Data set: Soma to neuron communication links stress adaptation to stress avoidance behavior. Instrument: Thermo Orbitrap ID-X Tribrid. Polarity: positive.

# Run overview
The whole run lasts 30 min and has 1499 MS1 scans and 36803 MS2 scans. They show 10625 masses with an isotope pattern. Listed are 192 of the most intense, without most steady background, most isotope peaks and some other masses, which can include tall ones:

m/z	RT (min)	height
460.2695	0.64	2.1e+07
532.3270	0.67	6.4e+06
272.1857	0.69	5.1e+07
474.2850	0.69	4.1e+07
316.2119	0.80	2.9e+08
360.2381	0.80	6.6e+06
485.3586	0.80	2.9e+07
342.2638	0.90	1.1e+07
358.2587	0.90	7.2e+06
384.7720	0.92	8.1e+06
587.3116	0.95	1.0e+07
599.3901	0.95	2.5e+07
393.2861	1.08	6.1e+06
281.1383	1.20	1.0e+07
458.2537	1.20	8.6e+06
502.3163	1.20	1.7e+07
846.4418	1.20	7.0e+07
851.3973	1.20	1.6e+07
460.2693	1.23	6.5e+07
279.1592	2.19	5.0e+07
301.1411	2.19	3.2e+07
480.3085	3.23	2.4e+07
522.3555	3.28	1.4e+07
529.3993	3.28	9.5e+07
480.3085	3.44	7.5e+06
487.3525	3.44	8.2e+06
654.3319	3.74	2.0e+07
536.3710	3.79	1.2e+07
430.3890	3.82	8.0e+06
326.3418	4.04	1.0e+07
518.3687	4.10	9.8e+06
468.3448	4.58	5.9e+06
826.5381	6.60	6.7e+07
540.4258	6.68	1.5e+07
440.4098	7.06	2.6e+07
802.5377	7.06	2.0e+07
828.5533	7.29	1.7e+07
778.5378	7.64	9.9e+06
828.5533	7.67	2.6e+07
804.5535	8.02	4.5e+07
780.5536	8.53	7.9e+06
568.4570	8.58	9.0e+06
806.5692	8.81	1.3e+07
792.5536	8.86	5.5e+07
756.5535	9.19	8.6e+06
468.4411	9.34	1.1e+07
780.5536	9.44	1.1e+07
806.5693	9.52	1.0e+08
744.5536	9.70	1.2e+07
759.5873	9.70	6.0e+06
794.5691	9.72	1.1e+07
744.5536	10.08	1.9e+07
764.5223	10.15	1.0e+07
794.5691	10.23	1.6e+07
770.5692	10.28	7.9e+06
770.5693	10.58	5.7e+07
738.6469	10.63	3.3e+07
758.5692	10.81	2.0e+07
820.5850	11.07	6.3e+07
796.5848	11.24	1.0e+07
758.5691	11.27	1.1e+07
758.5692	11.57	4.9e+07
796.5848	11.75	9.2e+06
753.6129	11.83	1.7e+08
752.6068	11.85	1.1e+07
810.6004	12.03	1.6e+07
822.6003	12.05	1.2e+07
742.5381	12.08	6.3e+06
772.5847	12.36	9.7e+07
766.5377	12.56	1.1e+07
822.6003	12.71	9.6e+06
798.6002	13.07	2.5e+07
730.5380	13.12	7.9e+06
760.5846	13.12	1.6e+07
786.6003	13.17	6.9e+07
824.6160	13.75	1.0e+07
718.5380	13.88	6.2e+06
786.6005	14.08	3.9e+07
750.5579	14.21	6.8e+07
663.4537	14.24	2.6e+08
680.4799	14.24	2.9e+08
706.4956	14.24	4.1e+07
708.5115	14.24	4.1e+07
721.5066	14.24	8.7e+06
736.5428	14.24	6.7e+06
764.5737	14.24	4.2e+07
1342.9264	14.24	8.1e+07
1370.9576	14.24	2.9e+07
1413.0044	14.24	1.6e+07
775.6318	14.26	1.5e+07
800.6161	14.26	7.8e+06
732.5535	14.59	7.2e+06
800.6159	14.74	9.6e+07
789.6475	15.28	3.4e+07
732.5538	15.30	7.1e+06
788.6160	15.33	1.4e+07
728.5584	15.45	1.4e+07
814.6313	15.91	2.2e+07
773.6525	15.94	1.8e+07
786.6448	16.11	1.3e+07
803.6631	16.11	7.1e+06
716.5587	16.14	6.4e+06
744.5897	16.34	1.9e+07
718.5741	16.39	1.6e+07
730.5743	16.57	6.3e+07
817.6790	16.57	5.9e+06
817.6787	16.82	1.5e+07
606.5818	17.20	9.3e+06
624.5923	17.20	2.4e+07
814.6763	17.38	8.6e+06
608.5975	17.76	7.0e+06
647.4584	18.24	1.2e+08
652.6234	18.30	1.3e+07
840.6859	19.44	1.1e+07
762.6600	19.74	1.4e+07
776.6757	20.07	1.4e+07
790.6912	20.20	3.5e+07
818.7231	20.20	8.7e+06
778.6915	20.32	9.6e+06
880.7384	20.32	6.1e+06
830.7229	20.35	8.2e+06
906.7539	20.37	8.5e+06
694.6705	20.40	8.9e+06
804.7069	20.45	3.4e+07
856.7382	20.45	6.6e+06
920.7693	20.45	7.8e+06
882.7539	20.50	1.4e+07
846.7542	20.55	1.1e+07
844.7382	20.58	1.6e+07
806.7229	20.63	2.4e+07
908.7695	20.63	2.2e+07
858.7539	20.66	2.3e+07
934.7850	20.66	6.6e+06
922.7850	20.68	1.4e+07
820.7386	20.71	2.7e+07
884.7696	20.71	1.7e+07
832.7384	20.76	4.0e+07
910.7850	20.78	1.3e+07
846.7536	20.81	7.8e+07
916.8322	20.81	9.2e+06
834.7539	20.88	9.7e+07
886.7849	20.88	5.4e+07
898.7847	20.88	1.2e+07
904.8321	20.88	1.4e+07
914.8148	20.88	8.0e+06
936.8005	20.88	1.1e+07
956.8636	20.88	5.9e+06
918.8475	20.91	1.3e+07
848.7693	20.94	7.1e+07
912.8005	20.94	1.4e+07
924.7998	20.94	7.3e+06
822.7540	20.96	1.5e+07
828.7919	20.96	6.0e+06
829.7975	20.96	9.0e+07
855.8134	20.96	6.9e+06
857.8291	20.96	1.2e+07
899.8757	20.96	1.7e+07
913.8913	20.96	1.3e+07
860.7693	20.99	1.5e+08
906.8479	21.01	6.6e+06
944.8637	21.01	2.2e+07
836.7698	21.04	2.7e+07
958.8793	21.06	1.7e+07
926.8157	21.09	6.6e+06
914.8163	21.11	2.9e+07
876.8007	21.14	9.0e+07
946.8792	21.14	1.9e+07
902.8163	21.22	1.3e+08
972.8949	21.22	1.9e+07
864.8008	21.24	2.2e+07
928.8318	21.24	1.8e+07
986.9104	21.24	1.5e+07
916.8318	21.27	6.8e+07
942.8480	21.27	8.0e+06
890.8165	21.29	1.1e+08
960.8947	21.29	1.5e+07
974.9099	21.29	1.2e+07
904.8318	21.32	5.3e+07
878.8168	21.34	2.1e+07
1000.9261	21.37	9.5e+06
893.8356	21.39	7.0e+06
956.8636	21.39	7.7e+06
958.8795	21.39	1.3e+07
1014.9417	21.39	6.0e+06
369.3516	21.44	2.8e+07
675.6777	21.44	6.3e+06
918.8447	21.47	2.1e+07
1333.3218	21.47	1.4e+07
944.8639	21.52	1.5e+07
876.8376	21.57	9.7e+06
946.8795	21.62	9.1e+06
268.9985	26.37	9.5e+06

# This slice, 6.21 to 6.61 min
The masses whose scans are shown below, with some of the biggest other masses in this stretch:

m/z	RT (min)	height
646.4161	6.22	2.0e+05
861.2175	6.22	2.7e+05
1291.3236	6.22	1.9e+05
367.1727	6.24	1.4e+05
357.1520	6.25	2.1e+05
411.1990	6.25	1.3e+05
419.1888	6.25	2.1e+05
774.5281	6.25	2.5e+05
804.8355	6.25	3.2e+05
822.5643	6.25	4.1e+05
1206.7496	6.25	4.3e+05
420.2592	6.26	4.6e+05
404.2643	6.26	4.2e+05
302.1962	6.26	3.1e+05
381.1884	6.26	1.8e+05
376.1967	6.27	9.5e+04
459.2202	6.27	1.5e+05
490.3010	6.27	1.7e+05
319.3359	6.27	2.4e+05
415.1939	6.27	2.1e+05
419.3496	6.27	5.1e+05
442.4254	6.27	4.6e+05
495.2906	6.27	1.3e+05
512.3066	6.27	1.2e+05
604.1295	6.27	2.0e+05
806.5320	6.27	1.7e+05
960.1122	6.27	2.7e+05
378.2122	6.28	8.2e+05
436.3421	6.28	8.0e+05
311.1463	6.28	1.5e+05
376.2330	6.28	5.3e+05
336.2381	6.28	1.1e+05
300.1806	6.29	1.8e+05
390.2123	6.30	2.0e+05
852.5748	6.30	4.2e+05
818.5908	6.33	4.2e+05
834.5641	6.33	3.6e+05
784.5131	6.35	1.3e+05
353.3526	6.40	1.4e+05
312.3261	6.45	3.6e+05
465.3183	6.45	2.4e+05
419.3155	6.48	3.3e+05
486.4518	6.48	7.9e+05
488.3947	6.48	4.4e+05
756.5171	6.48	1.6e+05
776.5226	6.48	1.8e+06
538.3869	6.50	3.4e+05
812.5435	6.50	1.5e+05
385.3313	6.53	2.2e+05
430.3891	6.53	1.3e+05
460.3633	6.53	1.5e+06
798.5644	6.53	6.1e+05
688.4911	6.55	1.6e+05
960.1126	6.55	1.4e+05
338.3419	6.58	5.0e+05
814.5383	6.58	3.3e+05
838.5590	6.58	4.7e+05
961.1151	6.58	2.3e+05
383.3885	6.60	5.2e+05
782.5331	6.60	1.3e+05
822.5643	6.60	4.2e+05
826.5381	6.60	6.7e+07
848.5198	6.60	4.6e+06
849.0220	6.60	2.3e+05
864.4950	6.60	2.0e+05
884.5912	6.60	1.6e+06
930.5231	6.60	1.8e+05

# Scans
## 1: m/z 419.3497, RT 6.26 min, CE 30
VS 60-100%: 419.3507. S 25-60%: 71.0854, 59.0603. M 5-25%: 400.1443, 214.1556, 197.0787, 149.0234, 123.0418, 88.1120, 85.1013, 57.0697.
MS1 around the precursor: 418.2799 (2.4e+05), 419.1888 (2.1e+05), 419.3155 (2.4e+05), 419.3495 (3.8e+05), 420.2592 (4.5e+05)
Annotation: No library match. No formula scored well. By mass alone: 88.1120 C5H14N+, 85.1013 C6H13+, 71.0854 C5H11+, 59.0603 C2H7N2+, 57.0697 C4H9+. The spectrum may be mixed.

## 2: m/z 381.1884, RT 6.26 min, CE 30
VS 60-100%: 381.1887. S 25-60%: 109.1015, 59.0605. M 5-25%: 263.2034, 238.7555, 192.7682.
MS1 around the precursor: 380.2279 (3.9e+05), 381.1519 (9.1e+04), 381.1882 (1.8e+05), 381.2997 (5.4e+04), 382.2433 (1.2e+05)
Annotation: Ion formula probably C18H30NaO7+. Another ion of the same compound would help confirm this. The spectrum may be mixed.

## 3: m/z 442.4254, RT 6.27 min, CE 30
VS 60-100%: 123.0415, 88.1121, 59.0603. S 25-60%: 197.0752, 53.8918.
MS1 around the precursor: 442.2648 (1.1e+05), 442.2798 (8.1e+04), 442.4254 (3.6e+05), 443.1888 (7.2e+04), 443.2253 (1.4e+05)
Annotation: Composition C27H56NO3+; not identified further. Much of the strong signal is not assigned to this ion. The spectrum may be mixed.

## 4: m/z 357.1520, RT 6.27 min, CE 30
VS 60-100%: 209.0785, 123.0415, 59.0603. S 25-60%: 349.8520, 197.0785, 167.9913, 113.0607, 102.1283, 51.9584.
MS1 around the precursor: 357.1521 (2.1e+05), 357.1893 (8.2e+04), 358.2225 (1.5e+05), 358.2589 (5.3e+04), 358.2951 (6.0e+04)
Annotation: Ion formula probably C15H26NaO8+. This scan alone may not settle the call. The spectrum may be mixed.

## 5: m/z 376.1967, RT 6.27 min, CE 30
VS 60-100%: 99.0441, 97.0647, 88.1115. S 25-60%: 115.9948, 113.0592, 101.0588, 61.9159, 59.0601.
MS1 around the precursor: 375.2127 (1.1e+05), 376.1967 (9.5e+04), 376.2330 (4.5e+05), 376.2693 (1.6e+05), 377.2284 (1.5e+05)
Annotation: Ion formula probably C17H30NO8+. The spectrum may be mixed.
Assigned peaks: 97.0647 = C6H9O+; 99.0441 = C5H7O2+; 101.0588 = C5H9O2+; 113.0592 = C6H9O2+

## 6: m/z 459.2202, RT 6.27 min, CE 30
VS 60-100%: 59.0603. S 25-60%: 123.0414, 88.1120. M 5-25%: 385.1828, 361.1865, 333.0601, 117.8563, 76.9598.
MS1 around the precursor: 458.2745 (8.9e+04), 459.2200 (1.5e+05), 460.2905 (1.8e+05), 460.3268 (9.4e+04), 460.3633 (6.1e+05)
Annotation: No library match. No formula scored well. By mass alone: 88.1120 C5H14N+, 59.0603 C2H7N2+. The spectrum may be mixed.

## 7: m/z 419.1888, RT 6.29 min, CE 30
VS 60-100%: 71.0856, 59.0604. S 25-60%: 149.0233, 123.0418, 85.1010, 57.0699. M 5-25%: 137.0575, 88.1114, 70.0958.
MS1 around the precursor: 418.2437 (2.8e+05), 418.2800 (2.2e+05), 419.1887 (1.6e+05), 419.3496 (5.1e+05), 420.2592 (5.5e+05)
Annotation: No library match. No formula scored well. By mass alone: 85.1010 C6H13+, 71.0856 C5H11+, 59.0604 C2H7N2+, 57.0699 C4H9+. The spectrum may be mixed.

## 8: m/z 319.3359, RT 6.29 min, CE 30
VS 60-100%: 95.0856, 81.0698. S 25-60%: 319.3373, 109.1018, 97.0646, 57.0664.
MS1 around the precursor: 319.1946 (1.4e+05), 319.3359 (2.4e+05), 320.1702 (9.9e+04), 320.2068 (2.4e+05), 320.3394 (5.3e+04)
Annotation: Ion formula probably C23H43+.
Assigned peaks: 81.0698 = C6H9+; 95.0856 = C7H11+; 109.1018 = C8H13+; 319.3373 = C23H43+ (precursor)

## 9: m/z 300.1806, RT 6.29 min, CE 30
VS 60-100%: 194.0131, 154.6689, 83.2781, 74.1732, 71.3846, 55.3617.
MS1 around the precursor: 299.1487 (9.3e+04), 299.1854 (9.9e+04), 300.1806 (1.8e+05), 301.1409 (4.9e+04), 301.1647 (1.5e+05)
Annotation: Ion formula probably C15H26NO5+. This scan alone may not settle the call. Much of the strong signal is not assigned to this ion.

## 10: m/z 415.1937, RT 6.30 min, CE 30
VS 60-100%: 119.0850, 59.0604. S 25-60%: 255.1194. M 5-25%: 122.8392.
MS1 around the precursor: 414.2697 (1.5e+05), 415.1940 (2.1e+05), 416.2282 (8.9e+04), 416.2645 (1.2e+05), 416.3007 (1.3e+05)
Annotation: Ion formula probably C18H32NaO9+. Another ion of the same compound would help confirm this.
Assigned peaks: 119.0850 = C9H11+; 255.1194 = C11H20NaO5+ (loss of C7H12O4)

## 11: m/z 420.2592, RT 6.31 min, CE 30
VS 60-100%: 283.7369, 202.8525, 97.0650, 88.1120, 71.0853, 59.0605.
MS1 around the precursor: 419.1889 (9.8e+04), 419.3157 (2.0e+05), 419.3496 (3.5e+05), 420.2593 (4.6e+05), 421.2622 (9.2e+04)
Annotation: Ion formula probably C20H38NO8+. This scan alone may not settle the call.
Assigned peaks: 71.0853 = C5H11+; 97.0650 = C6H9O+

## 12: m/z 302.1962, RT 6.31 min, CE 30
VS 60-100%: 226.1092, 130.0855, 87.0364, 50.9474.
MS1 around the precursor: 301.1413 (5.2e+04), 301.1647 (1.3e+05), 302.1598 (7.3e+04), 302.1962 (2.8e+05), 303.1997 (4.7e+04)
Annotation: Ion formula probably C15H28NO5+. This scan alone may not settle the call. Much of the strong signal is not assigned to this ion.

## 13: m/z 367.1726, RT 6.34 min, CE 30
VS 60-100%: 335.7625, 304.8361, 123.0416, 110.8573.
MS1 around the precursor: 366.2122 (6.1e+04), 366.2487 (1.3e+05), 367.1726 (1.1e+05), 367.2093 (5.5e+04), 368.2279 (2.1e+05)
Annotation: Composition C17H28NaO7+; not identified further. Another ion of the same compound would help confirm this. Much of the strong signal is not assigned to this ion. The spectrum may be mixed.

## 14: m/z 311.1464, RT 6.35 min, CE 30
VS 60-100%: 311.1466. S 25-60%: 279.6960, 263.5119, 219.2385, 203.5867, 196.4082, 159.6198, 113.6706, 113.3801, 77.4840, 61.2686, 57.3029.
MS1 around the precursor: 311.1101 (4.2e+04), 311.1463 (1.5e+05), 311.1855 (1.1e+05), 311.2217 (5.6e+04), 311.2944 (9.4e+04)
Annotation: Composition C14H24NaO6+; not identified further. Another ion of the same compound would help confirm this. Much of the strong signal is not assigned to this ion. The spectrum may be mixed.

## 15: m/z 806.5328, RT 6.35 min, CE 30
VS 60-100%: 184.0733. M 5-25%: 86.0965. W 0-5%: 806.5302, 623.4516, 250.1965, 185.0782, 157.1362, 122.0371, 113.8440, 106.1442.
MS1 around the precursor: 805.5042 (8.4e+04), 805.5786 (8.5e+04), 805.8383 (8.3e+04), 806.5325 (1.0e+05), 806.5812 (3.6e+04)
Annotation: Ion formula probably C43H78NNaO9P+. Class: Glycerophospholipids. Another ion of the same compound would help confirm this. The spectrum may be mixed.
Assigned peaks: 86.0965 = C5H12N+; 806.5302 = C43H78NNaO9P+ (precursor)

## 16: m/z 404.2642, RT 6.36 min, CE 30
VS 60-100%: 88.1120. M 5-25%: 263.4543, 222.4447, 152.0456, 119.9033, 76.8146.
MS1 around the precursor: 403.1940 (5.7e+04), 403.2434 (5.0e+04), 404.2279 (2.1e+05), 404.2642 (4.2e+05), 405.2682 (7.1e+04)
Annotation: Ion formula probably C20H38NO7+. This scan alone may not settle the call.
Assigned peaks: 88.1120 = C5H14N+; 152.0456 = C8H8O3+•

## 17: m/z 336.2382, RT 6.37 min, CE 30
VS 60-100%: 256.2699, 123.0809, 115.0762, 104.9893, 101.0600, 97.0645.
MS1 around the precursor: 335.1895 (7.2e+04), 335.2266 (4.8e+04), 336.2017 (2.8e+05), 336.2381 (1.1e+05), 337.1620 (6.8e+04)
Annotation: Ion formula probably C16H34NO6+. The spectrum may be mixed.
Assigned peaks: 97.0645 = C6H9O+; 101.0600 = C5H9O2+; 123.0809 = C8H11O+

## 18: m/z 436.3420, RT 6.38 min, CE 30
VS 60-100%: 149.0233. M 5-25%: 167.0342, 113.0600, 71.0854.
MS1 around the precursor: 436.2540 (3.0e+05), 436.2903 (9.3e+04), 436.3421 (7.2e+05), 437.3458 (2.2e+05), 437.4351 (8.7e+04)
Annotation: Ion C26H46NO4+, likely [M+NH4]+ of C26H42O4; structure open.
Assigned peaks: 71.0854 = C5H11+; 113.0600 = C6H9O2+; 149.0233 = C8H5O3+; 167.0342 = C8H7O4+
Chance of each structure for C26H42O4 [M+NH4]+: Dinonyl phthalate, CCCCCCCCCOC(=O)c1ccccc1C(=O)OCCCCCCCCC 11%; Octyl decyl phthalate, CCCCCCCCCCOC(=O)c1ccccc1C(=O)OCCCCCCCC 5%; 1-O-heptyl 2-O-undecyl benzene-1,2-dicarboxylate, CCCCCCCCCCCOC(=O)c1ccccc1C(=O)OCCCCCCC 4%; bis(2-ethylheptyl) benzene-1,2-dicarboxylate, CCCCCC(CC)COC(=O)c1ccccc1C(=O)OCC(CC)CCCCC 3%; not listed 77%

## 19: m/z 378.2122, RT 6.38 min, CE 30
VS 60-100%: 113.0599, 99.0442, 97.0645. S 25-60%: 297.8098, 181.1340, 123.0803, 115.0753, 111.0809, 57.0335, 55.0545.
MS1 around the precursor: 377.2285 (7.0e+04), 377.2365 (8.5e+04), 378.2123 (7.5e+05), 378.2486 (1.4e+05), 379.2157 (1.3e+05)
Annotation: Ion C17H32NO8+, likely [M+NH4]+ of C17H28O8; structure open.
Assigned peaks: 55.0545 = C4H7+; 57.0335 = C3H5O+; 97.0645 = C6H9O+; 99.0442 = C5H7O2+; 111.0809 = C7H11O+; 113.0599 = C6H9O2+; 115.0753 = C6H11O2+; 123.0803 = C8H11O+
Chance of each structure for C17H28O8 [M+NH4]+: C(OCC(COCC1CO1)(COCC1CO1)COCC1CO1)C1CO1 29%; CCC(=O)OCC(COC(=O)CC)(COC(=O)CC)COC(=O)CC 5%; not listed 66%

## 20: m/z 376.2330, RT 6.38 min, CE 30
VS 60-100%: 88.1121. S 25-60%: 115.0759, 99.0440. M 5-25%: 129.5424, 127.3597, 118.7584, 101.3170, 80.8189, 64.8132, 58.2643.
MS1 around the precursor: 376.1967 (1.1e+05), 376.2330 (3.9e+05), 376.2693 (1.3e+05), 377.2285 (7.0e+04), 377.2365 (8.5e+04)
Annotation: Ion formula probably C18H34NO7+. This scan alone may not settle the call.
Assigned peaks: 88.1121 = C5H14N+; 99.0440 = C5H7O2+; 115.0759 = C6H11O2+

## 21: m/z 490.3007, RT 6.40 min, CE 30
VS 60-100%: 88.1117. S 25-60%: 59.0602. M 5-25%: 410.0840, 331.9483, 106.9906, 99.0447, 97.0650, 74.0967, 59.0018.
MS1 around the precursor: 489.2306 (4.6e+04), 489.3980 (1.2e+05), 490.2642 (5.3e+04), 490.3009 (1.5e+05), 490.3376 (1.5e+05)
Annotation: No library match. No formula scored well. By mass alone: 97.0650 C6H9O+, 88.1117 C5H14N+, 74.0967 C4H12N+, 59.0602 C2H7N2+. The spectrum may be mixed.

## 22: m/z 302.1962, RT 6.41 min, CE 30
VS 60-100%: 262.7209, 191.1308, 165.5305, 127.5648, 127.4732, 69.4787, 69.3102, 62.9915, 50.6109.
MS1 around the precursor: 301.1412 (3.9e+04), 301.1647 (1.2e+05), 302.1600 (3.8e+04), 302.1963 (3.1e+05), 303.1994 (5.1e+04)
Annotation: Ion formula probably C15H28NO5+. Much of the strong signal is not assigned to this ion.

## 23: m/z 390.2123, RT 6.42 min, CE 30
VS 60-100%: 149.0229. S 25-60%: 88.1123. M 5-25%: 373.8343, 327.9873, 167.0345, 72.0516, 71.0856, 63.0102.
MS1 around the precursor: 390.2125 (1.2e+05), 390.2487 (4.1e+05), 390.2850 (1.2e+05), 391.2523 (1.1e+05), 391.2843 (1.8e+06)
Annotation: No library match. No formula scored well. By mass alone: 88.1123 C5H14N+, 71.0856 C5H11+. The spectrum may be mixed.

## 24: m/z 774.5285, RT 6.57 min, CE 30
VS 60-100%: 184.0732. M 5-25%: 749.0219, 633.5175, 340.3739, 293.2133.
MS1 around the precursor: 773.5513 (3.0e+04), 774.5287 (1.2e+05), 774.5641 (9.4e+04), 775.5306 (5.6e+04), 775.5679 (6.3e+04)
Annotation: A weak lead: PS 35:2, C41H76NO10P, [M+H]+. This scan alone may not settle the call.
Assigned peaks: 184.0732 = C5H15NO4P+; 293.2133 = C21H27N+•

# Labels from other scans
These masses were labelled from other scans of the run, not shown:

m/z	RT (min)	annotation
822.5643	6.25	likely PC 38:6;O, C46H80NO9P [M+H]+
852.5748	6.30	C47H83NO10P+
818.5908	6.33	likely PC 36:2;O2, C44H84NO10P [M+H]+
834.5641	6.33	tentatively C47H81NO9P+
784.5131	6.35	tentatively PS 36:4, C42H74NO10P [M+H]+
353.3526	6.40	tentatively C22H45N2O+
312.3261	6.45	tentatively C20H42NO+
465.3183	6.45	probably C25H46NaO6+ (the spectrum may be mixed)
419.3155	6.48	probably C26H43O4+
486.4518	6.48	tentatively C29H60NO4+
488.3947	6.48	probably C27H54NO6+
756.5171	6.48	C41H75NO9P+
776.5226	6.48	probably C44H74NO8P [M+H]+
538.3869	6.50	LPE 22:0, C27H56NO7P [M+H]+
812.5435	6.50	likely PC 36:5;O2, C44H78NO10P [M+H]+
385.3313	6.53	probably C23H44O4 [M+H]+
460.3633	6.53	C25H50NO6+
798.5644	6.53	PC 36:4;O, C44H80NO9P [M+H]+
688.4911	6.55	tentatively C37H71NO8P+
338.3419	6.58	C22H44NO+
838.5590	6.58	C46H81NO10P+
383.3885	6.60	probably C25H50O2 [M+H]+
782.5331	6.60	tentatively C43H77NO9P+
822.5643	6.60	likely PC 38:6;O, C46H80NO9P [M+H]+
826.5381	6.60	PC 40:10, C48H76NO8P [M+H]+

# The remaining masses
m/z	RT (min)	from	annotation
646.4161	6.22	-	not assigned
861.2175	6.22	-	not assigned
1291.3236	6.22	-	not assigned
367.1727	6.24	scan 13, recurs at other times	probably C17H28NaO7+ (the spectrum may be mixed) (perhaps background, or a peak's tail)
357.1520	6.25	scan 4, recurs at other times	tentatively C15H26NaO8+ (the spectrum may be mixed) (perhaps background, or a peak's tail)
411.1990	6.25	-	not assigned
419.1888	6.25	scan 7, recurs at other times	not assigned (perhaps background, or a peak's tail)
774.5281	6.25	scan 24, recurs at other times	tentatively PS 35:2, C41H76NO10P [M+H]+ (perhaps background, or a peak's tail)
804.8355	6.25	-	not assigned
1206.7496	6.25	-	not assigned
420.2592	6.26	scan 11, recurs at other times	tentatively C20H38NO8+ (perhaps background, or a peak's tail)
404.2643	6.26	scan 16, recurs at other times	tentatively C20H38NO7+ (perhaps background, or a peak's tail)
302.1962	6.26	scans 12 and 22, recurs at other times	tentatively C15H28NO5+ (the spectrum may be mixed) (perhaps background, or a peak's tail)
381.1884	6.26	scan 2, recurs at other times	tentatively C18H30NaO7+ (the spectrum may be mixed) (perhaps background, or a peak's tail)
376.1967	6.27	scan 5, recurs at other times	tentatively C17H30NO8+ (the spectrum may be mixed) (perhaps background, or a peak's tail)
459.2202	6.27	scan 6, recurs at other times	not assigned (perhaps background, or a peak's tail)
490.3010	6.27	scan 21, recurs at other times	not assigned (perhaps background, or a peak's tail)
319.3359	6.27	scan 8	tentatively C23H43+
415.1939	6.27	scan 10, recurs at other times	tentatively C18H32NaO9+ (perhaps background, or a peak's tail)
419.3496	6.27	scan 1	not assigned
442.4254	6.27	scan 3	probably C27H56NO3+ (the spectrum may be mixed)
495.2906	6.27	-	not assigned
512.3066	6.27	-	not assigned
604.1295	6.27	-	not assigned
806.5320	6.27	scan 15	tentatively C43H78NNaO9P+ (the spectrum may be mixed)
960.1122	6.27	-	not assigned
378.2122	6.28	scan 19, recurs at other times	probably C17H28O8 [M+NH4]+ (perhaps background, or a peak's tail)
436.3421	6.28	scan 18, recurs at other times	probably C26H42O4 [M+NH4]+ (perhaps background, or a peak's tail)
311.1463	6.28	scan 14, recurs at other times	probably C14H24NaO6+ (the spectrum may be mixed) (perhaps background, or a peak's tail)
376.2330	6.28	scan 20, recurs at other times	tentatively C18H34NO7+ (perhaps background, or a peak's tail)
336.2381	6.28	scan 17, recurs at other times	tentatively C16H34NO6+ (the spectrum may be mixed) (perhaps background, or a peak's tail)
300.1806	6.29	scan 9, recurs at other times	tentatively C15H26NO5+ (the spectrum may be mixed) (perhaps background, or a peak's tail)
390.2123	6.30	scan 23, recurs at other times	not assigned (perhaps background, or a peak's tail)
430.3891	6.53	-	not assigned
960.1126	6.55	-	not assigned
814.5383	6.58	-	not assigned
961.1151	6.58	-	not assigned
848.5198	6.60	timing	probably [M+Na]+ of the molecule that gives 826.5381 (PC 40:10)
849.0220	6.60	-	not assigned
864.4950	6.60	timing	probably [M+K]+ of the molecule that gives 826.5381 (PC 40:10)
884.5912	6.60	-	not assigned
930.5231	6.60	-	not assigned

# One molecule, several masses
- At 6.60 min, 3 masses probably come from one molecule, PC 40:10 (C48H76NO8P): 826.5381 [M+H]+, 848.5198 [M+Na]+ and 864.4950 [M+K]+.